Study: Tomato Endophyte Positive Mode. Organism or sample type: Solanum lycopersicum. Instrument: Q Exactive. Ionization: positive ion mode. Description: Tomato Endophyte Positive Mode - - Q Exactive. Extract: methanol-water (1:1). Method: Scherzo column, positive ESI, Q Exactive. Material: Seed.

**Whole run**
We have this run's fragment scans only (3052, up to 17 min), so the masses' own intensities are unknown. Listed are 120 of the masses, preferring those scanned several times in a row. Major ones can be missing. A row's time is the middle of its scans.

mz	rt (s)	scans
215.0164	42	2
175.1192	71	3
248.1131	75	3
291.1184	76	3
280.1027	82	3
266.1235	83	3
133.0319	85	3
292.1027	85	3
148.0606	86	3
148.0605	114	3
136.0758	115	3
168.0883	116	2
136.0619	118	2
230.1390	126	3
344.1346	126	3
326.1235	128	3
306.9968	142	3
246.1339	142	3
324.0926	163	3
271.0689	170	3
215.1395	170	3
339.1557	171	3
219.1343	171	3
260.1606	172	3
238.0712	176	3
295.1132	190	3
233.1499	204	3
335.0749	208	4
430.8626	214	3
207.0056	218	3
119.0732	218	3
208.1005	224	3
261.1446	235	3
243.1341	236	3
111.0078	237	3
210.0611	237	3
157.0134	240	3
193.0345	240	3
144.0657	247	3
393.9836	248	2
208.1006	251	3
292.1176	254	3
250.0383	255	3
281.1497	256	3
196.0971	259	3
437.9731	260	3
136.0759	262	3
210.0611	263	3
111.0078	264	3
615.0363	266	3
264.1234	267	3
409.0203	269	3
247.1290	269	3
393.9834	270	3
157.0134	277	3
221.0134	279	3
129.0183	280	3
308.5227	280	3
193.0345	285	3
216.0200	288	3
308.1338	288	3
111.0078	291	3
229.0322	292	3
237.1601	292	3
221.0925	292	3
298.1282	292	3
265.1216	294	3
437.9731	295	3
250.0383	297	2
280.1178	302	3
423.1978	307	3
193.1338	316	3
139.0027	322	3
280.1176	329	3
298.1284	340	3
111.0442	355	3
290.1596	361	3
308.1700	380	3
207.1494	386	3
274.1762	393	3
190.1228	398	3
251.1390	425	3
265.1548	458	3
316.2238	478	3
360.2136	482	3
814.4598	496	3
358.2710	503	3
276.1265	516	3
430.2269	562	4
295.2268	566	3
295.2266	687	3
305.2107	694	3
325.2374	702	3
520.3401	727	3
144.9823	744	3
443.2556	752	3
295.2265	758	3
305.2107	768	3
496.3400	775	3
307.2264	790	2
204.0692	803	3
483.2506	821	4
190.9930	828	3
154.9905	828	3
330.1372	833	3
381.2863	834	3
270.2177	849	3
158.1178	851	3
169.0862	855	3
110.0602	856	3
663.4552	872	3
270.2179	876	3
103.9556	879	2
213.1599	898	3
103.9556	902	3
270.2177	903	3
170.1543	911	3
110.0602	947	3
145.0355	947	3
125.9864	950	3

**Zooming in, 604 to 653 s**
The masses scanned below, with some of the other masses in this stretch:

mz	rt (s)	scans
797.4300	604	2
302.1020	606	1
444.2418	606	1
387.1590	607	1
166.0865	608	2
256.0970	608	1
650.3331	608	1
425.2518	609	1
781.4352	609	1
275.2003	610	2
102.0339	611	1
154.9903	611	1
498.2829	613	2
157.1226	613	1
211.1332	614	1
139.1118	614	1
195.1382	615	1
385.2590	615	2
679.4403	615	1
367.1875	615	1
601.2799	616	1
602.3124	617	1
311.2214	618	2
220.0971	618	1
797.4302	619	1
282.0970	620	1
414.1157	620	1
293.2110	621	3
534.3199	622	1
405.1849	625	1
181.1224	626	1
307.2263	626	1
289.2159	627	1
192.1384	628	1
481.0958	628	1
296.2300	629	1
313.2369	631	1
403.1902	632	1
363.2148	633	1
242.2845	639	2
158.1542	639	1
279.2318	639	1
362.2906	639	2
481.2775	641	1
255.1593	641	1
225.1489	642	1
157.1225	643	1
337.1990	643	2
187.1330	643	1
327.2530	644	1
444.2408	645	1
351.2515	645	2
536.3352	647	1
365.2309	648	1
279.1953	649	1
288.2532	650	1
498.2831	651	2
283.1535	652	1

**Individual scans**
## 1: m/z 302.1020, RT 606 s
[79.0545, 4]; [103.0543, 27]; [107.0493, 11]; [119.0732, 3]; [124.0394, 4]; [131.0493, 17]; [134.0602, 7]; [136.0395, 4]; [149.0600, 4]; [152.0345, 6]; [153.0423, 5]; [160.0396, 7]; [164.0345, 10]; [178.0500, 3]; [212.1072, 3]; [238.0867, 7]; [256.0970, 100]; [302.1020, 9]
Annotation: Peaks explained: 256.0970 C15H14NO3+, 131.0493 C9H7O+, 103.0543 C8H7+. Likely formula C16H15NO5 ([M+H]+, ion C16H16NO5+).
Possible structures for C16H15NO5 [M+H]+ (probability): O=C(O)c1ccc(O)c(NC(Cc2ccccc2)C(=O)O)c1 (0.14); none of these (0.86)

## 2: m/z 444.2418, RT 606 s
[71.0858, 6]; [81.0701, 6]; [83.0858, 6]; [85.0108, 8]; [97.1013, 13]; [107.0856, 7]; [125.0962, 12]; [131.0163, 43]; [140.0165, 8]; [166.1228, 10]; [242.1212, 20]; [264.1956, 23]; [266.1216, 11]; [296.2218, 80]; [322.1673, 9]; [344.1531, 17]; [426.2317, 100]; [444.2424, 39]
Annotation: Neutral losses: H2O to 426.2317. Peaks explained: 426.2317 C22H36NO5S+, 296.2218 C17H30NO3+, 264.1956 C16H26NO2+, 131.0163 C5H7O2S+. Likely formula C22H37NO6S ([M+H]+, ion C22H38NO6S+).

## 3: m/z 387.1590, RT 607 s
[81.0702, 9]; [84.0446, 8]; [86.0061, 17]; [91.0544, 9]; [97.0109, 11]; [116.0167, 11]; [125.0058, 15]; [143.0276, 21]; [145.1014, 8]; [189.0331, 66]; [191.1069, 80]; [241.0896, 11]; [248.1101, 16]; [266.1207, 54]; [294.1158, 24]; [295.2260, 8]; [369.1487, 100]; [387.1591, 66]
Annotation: Neutral losses: H2O to 369.1487. Peaks explained: 369.1487 C17H25N2O5S+, 294.1158 C15H20NO3S+, 266.1207 C14H20NO2S+, 191.1069 C12H15O2+, 143.0276 C5H7N2OS+, 86.0061 C3H4NS+. Best ion formula, uncertain: C17H27N2O6S+.

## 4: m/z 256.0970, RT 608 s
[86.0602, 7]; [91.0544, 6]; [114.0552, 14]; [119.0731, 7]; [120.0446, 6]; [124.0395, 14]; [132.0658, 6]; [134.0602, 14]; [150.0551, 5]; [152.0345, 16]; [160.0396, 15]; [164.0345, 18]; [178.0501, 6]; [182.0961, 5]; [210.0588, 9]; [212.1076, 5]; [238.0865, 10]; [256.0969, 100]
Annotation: Fragment formulas: 164.0345 C8H6NO3+, 152.0345 C7H6NO3+. Ion formula C15H14NO3+; adduct and structure open.

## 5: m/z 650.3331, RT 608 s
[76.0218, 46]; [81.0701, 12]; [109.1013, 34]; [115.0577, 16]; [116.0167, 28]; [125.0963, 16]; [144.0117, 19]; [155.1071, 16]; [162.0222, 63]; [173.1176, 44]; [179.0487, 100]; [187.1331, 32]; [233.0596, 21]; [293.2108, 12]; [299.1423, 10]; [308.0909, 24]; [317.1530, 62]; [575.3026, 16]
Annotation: Neutral losses: C2H5NO2 to 575.3026. Fragments with one fitting formula: 173.1176 C9H17O3+, 155.1071 C9H15O2+, 125.0963 C8H13O+, 109.1013 C8H13+, 81.0701 C6H9+.

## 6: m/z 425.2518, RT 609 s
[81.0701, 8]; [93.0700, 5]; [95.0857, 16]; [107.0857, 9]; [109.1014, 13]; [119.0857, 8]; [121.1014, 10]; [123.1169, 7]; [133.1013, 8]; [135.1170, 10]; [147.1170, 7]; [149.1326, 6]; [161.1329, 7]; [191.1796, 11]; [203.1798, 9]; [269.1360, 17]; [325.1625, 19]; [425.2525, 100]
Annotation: Fragments: 325.1625 C15H26NaO6+, 269.1360 C12H22NaO5+. Likely formula C21H38O7 ([M+Na]+, ion C21H38NaO7+).

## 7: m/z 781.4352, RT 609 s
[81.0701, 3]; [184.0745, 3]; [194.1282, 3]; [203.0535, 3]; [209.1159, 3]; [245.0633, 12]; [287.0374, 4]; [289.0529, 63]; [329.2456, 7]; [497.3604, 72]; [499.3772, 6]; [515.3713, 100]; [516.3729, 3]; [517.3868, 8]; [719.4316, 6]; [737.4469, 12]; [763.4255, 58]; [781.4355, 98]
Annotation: Fragments: 515.3713 C30H52NaO5+, 497.3604 C30H50NaO4+. Likely formula C39H66O14 ([M+Na]+, ion C39H66NaO14+). Class: Prenol lipids.

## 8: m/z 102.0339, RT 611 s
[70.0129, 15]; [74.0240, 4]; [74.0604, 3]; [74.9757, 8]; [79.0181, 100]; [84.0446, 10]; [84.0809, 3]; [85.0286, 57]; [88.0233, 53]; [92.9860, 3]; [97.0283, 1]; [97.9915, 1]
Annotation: No annotation.

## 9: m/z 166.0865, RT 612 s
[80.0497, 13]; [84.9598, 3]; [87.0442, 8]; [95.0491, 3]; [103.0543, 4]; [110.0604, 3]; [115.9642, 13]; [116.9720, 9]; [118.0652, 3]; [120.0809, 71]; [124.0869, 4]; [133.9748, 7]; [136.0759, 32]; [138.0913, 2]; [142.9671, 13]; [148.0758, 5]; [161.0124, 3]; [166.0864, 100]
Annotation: Fragments: 136.0759 C8H10NO+, 120.0809 C8H10N+, 80.0497 C5H6N+. Ion formula C9H12NO2+; adduct and structure open.

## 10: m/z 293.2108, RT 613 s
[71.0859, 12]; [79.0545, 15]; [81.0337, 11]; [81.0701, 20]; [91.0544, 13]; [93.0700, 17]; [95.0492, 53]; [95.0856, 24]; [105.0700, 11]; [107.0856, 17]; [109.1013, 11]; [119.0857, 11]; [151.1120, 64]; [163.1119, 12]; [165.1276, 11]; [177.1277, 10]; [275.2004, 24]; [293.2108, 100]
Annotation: Assigned ions: 275.2004 C18H27O2+, 151.1120 C10H15O+, 95.0856 C7H11+, 95.0492 C6H7O+, 93.0700 C7H9+, 81.0701 C6H9+. Ion formula C18H29O3+; adduct and structure open.

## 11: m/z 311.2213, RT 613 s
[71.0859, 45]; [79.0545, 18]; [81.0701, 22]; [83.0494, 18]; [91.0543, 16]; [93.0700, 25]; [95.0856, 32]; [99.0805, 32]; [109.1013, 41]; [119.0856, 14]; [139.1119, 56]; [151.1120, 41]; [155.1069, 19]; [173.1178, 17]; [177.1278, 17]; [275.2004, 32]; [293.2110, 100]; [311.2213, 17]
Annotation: Fragment formulas: 293.2110 C18H29O3+, 151.1120 C10H15O+, 109.1013 C8H13+, 99.0805 C6H11O+, 95.0856 C7H11+, 71.0859 C5H11+. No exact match. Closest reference: FA 18:2;O ([M+H]+ 297.2424), shifted by +13.9793 (+O -H2). Ion C18H31O4+, neutral C18H30O4. The scaffold is a hypothesis.

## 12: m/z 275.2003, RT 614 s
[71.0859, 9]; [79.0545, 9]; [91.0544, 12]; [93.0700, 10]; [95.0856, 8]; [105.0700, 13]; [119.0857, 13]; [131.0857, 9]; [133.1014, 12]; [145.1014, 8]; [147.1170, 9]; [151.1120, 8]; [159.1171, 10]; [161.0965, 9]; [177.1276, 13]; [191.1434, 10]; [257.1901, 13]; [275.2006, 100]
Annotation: Assigned product ions: 257.1901 C18H25O+, 177.1276 C12H17O+, 119.0857 C9H11+. Ion formula C18H27O2+; adduct and structure open.

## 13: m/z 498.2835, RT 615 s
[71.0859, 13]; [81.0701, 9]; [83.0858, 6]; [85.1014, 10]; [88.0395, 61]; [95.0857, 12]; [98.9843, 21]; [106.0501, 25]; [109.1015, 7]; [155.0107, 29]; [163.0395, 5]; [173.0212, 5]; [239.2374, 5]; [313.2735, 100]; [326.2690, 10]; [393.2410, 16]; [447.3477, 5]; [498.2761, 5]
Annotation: A weak lead: LPS 16:0, C22H44NO9P, [M+H]+.

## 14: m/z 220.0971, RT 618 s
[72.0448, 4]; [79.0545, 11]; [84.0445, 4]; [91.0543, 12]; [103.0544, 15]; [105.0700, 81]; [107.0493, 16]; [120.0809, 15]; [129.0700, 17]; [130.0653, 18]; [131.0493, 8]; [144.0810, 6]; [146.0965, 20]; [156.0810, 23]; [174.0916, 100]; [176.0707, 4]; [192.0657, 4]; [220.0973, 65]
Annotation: Fragment formulas: 174.0916 C11H12NO+, 156.0810 C11H10N+, 105.0700 C8H9+. Ion formula C12H14NO3+; adduct and structure open.

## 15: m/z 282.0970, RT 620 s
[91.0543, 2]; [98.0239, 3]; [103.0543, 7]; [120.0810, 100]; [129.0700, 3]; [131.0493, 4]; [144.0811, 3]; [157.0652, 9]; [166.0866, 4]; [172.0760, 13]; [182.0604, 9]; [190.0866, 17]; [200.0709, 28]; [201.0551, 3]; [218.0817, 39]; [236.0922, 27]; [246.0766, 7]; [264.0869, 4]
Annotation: Assigned product ions: 218.0817 C12H12NO3+, 200.0709 C12H10NO2+, 120.0810 C8H10N+. Likely formula C13H15NO6 ([M+H]+, ion C13H16NO6+).
Possible structures for C13H15NO6 [M+H]+ (probability): O=C(O)CC(O)C(=O)NC(Cc1ccccc1)C(=O)O (in silico) (0.15); O=C(CC(O)C(=O)O)NC(Cc1ccccc1)C(=O)O (in silico) (0.07); none of these (0.78)

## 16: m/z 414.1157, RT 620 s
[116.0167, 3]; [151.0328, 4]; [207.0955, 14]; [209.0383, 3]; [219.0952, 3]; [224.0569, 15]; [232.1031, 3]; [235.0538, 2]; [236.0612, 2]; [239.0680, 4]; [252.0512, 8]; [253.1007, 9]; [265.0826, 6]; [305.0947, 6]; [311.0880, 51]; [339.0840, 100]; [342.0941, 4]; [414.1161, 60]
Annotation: Peaks explained: 339.0840 C15H19N2O3S2+, 311.0880 C14H19N2O2S2+, 253.1007 C12H17N2O2S+, 252.0512 C12H14NOS2+, 224.0569 C11H14NS2+, 207.0955 C11H15N2S+. Likely formula C17H23N3O5S2 ([M+H]+, ion C17H24N3O5S2+).

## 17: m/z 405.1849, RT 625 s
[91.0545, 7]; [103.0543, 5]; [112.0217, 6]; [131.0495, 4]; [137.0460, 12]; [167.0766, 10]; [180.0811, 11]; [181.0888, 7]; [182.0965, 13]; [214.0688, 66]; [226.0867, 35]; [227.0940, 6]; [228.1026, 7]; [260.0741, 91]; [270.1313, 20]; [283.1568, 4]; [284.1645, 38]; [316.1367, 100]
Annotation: Assigned ions: 316.1367 C18H22NO2S+, 284.1645 C18H22NO2+, 270.1313 C17H20NS+, 260.0741 C14H14NO2S+, 226.0867 C14H12NO2+, 214.0688 C13H12NS+. Best ion formula, uncertain: C21H29N2O4S+.

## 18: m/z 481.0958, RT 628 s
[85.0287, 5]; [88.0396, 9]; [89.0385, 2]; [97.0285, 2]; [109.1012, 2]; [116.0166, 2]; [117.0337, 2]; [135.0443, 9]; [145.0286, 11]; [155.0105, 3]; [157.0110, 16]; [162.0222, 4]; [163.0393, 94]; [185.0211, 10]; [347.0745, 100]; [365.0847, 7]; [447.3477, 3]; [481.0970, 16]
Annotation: Fragments with one fitting formula: 88.0396 C3H6NO2+, 85.0287 C4H5O2+.

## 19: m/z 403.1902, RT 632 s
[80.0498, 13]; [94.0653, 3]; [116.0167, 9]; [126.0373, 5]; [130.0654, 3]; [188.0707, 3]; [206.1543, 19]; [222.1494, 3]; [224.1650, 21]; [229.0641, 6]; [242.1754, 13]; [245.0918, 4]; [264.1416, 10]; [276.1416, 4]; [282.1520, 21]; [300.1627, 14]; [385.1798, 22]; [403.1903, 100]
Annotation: Neutral losses: H2O to 385.1798. Assigned product ions: 385.1798 C18H29N2O5S+, 282.1520 C15H24NO2S+, 224.1650 C13H22NO2+. Best ion formula, uncertain: C18H31N2O6S+.

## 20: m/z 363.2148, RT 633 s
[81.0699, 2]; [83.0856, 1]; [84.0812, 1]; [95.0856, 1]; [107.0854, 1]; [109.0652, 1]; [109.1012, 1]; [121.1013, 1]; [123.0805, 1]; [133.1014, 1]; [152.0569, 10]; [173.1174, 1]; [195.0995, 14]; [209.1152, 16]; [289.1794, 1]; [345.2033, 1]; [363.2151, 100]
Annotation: Fragments: 209.1152 C10H18NaO3+, 195.0995 C9H16NaO3+, 81.0699 C6H9+. Likely formula C19H32O5 ([M+Na]+, ion C19H32NaO5+).

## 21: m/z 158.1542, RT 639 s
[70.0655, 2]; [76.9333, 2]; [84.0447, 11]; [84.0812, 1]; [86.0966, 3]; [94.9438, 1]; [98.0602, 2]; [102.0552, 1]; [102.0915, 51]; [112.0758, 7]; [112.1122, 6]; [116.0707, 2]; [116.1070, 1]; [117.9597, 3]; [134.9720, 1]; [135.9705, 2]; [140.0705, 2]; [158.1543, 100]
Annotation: Peaks explained: 112.1122 C7H14N+, 102.0915 C5H12NO+, 86.0966 C5H12N+. Likely formula C9H19NO ([M+H]+, ion C9H20NO+).

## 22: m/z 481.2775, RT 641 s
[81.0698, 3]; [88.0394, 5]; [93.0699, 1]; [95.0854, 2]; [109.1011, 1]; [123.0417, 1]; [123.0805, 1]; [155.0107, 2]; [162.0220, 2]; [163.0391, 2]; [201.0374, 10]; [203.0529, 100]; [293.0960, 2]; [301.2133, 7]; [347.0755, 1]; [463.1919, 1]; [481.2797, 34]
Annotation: Assigned ions: 301.2133 C18H30NaO2+, 203.0529 C6H12NaO6+, 201.0374 C6H10NaO6+. Likely formula C24H42O8 ([M+Na]+, ion C24H42NaO8+).

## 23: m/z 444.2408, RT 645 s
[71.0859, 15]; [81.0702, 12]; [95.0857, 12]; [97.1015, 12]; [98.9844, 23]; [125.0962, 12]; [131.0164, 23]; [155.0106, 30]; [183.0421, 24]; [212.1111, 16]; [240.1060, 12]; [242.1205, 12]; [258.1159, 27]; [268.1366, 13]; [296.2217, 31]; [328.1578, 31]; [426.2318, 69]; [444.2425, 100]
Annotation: Neutral losses: H2O to 426.2318. Likely formula C22H37NO6S ([M+H]+, ion C22H38NO6S+). Class: Carboxylic acids and derivatives.

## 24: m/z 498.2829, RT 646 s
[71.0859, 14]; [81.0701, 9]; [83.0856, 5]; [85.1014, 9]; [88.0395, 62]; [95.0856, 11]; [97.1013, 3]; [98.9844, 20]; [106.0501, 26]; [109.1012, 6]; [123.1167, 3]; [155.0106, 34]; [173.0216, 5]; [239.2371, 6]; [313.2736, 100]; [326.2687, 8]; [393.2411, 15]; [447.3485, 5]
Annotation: Assigned product ions: 313.2736 C19H37O3+, 155.0106 C3H8O5P+, 88.0395 C3H6NO2+. A weak lead: LPS 16:0, C22H44NO9P, [M+H]+.

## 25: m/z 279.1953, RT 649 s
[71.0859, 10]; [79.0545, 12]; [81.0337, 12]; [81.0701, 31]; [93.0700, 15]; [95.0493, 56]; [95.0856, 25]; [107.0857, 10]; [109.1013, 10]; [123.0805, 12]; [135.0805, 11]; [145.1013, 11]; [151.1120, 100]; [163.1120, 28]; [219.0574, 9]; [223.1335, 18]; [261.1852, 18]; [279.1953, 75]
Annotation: Peaks explained: 261.1852 C17H25O2+, 163.1120 C11H15O+, 151.1120 C10H15O+, 95.0856 C7H11+, 95.0493 C6H7O+, 81.0701 C6H9+. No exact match. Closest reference: FA 18:3;O2 ([M+H-H2O]+ 293.2111), shifted by -14.0157 (-CH2). Ion formula C17H27O3+. The scaffold is a hypothesis.

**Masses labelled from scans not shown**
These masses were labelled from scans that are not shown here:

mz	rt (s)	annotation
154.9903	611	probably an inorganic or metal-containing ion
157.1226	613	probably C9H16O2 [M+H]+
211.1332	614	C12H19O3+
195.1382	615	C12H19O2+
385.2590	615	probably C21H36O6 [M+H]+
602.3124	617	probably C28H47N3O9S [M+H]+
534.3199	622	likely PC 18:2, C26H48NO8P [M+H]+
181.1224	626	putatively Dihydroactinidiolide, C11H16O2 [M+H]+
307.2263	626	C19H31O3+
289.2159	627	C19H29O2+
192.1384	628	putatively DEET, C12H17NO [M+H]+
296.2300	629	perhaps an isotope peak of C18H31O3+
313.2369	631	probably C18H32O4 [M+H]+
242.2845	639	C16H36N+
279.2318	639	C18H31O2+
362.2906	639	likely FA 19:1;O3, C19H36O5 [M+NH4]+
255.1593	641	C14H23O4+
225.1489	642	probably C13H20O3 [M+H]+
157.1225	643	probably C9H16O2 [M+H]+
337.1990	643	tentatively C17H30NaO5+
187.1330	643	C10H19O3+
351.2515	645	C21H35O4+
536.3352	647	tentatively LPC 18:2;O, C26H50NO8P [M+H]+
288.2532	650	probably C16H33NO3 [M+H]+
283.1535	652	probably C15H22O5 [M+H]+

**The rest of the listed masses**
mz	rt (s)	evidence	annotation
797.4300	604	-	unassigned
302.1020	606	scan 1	probably C16H15NO5 [M+H]+
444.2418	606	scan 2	probably C22H37NO6S [M+H]+
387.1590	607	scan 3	tentatively C17H27N2O6S+
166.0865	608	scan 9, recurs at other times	C9H12NO2+ (perhaps background, or a peak's tail)
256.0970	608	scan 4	C15H14NO3+
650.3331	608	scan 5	unassigned
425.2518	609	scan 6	probably C21H38O7 [M+Na]+
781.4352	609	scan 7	probably C39H66O14 [M+Na]+
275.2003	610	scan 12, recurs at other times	C18H27O2+ (perhaps background, or a peak's tail)
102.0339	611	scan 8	unassigned
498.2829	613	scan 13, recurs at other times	tentatively LPS 16:0, C22H44NO9P [M+H]+ (perhaps background, or a peak's tail)
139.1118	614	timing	probably [M+H-H2O]+ of the molecule that gives 157.1226 (C9H16O2)
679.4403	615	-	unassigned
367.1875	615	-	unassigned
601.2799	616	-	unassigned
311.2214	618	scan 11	probably C18H30O4 [M+H]+
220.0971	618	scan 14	C12H14NO3+
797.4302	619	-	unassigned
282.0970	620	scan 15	probably C13H15NO6 [M+H]+
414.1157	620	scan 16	probably C17H23N3O5S2 [M+H]+
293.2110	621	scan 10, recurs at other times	C18H29O3+ (perhaps background, or a peak's tail)
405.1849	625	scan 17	tentatively C21H29N2O4S+
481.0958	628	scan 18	unassigned
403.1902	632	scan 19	tentatively C18H31N2O6S+
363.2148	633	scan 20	probably C19H32O5 [M+Na]+
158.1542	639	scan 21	probably C9H19NO [M+H]+
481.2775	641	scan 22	probably C24H42O8 [M+Na]+
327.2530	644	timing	probably [M+H-H2O]+ of the molecule that gives 362.2906 (likely FA 19:1;O3)
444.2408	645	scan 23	probably C22H37NO6S [M+H]+
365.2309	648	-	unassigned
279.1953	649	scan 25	C17H27O3+
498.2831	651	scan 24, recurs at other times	tentatively LPS 16:0, C22H44NO9P [M+H]+ (perhaps background, or a peak's tail)

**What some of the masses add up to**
- At 613 s, 2 masses probably come from one molecule, C9H16O2: 157.1226 [M+H]+ and 139.1118 [M+H-H2O]+.
- At 639 s, 2 masses probably come from one molecule, likely FA 19:1;O3 (C19H36O5): 362.2906 [M+NH4]+ and 327.2530 [M+H-H2O]+.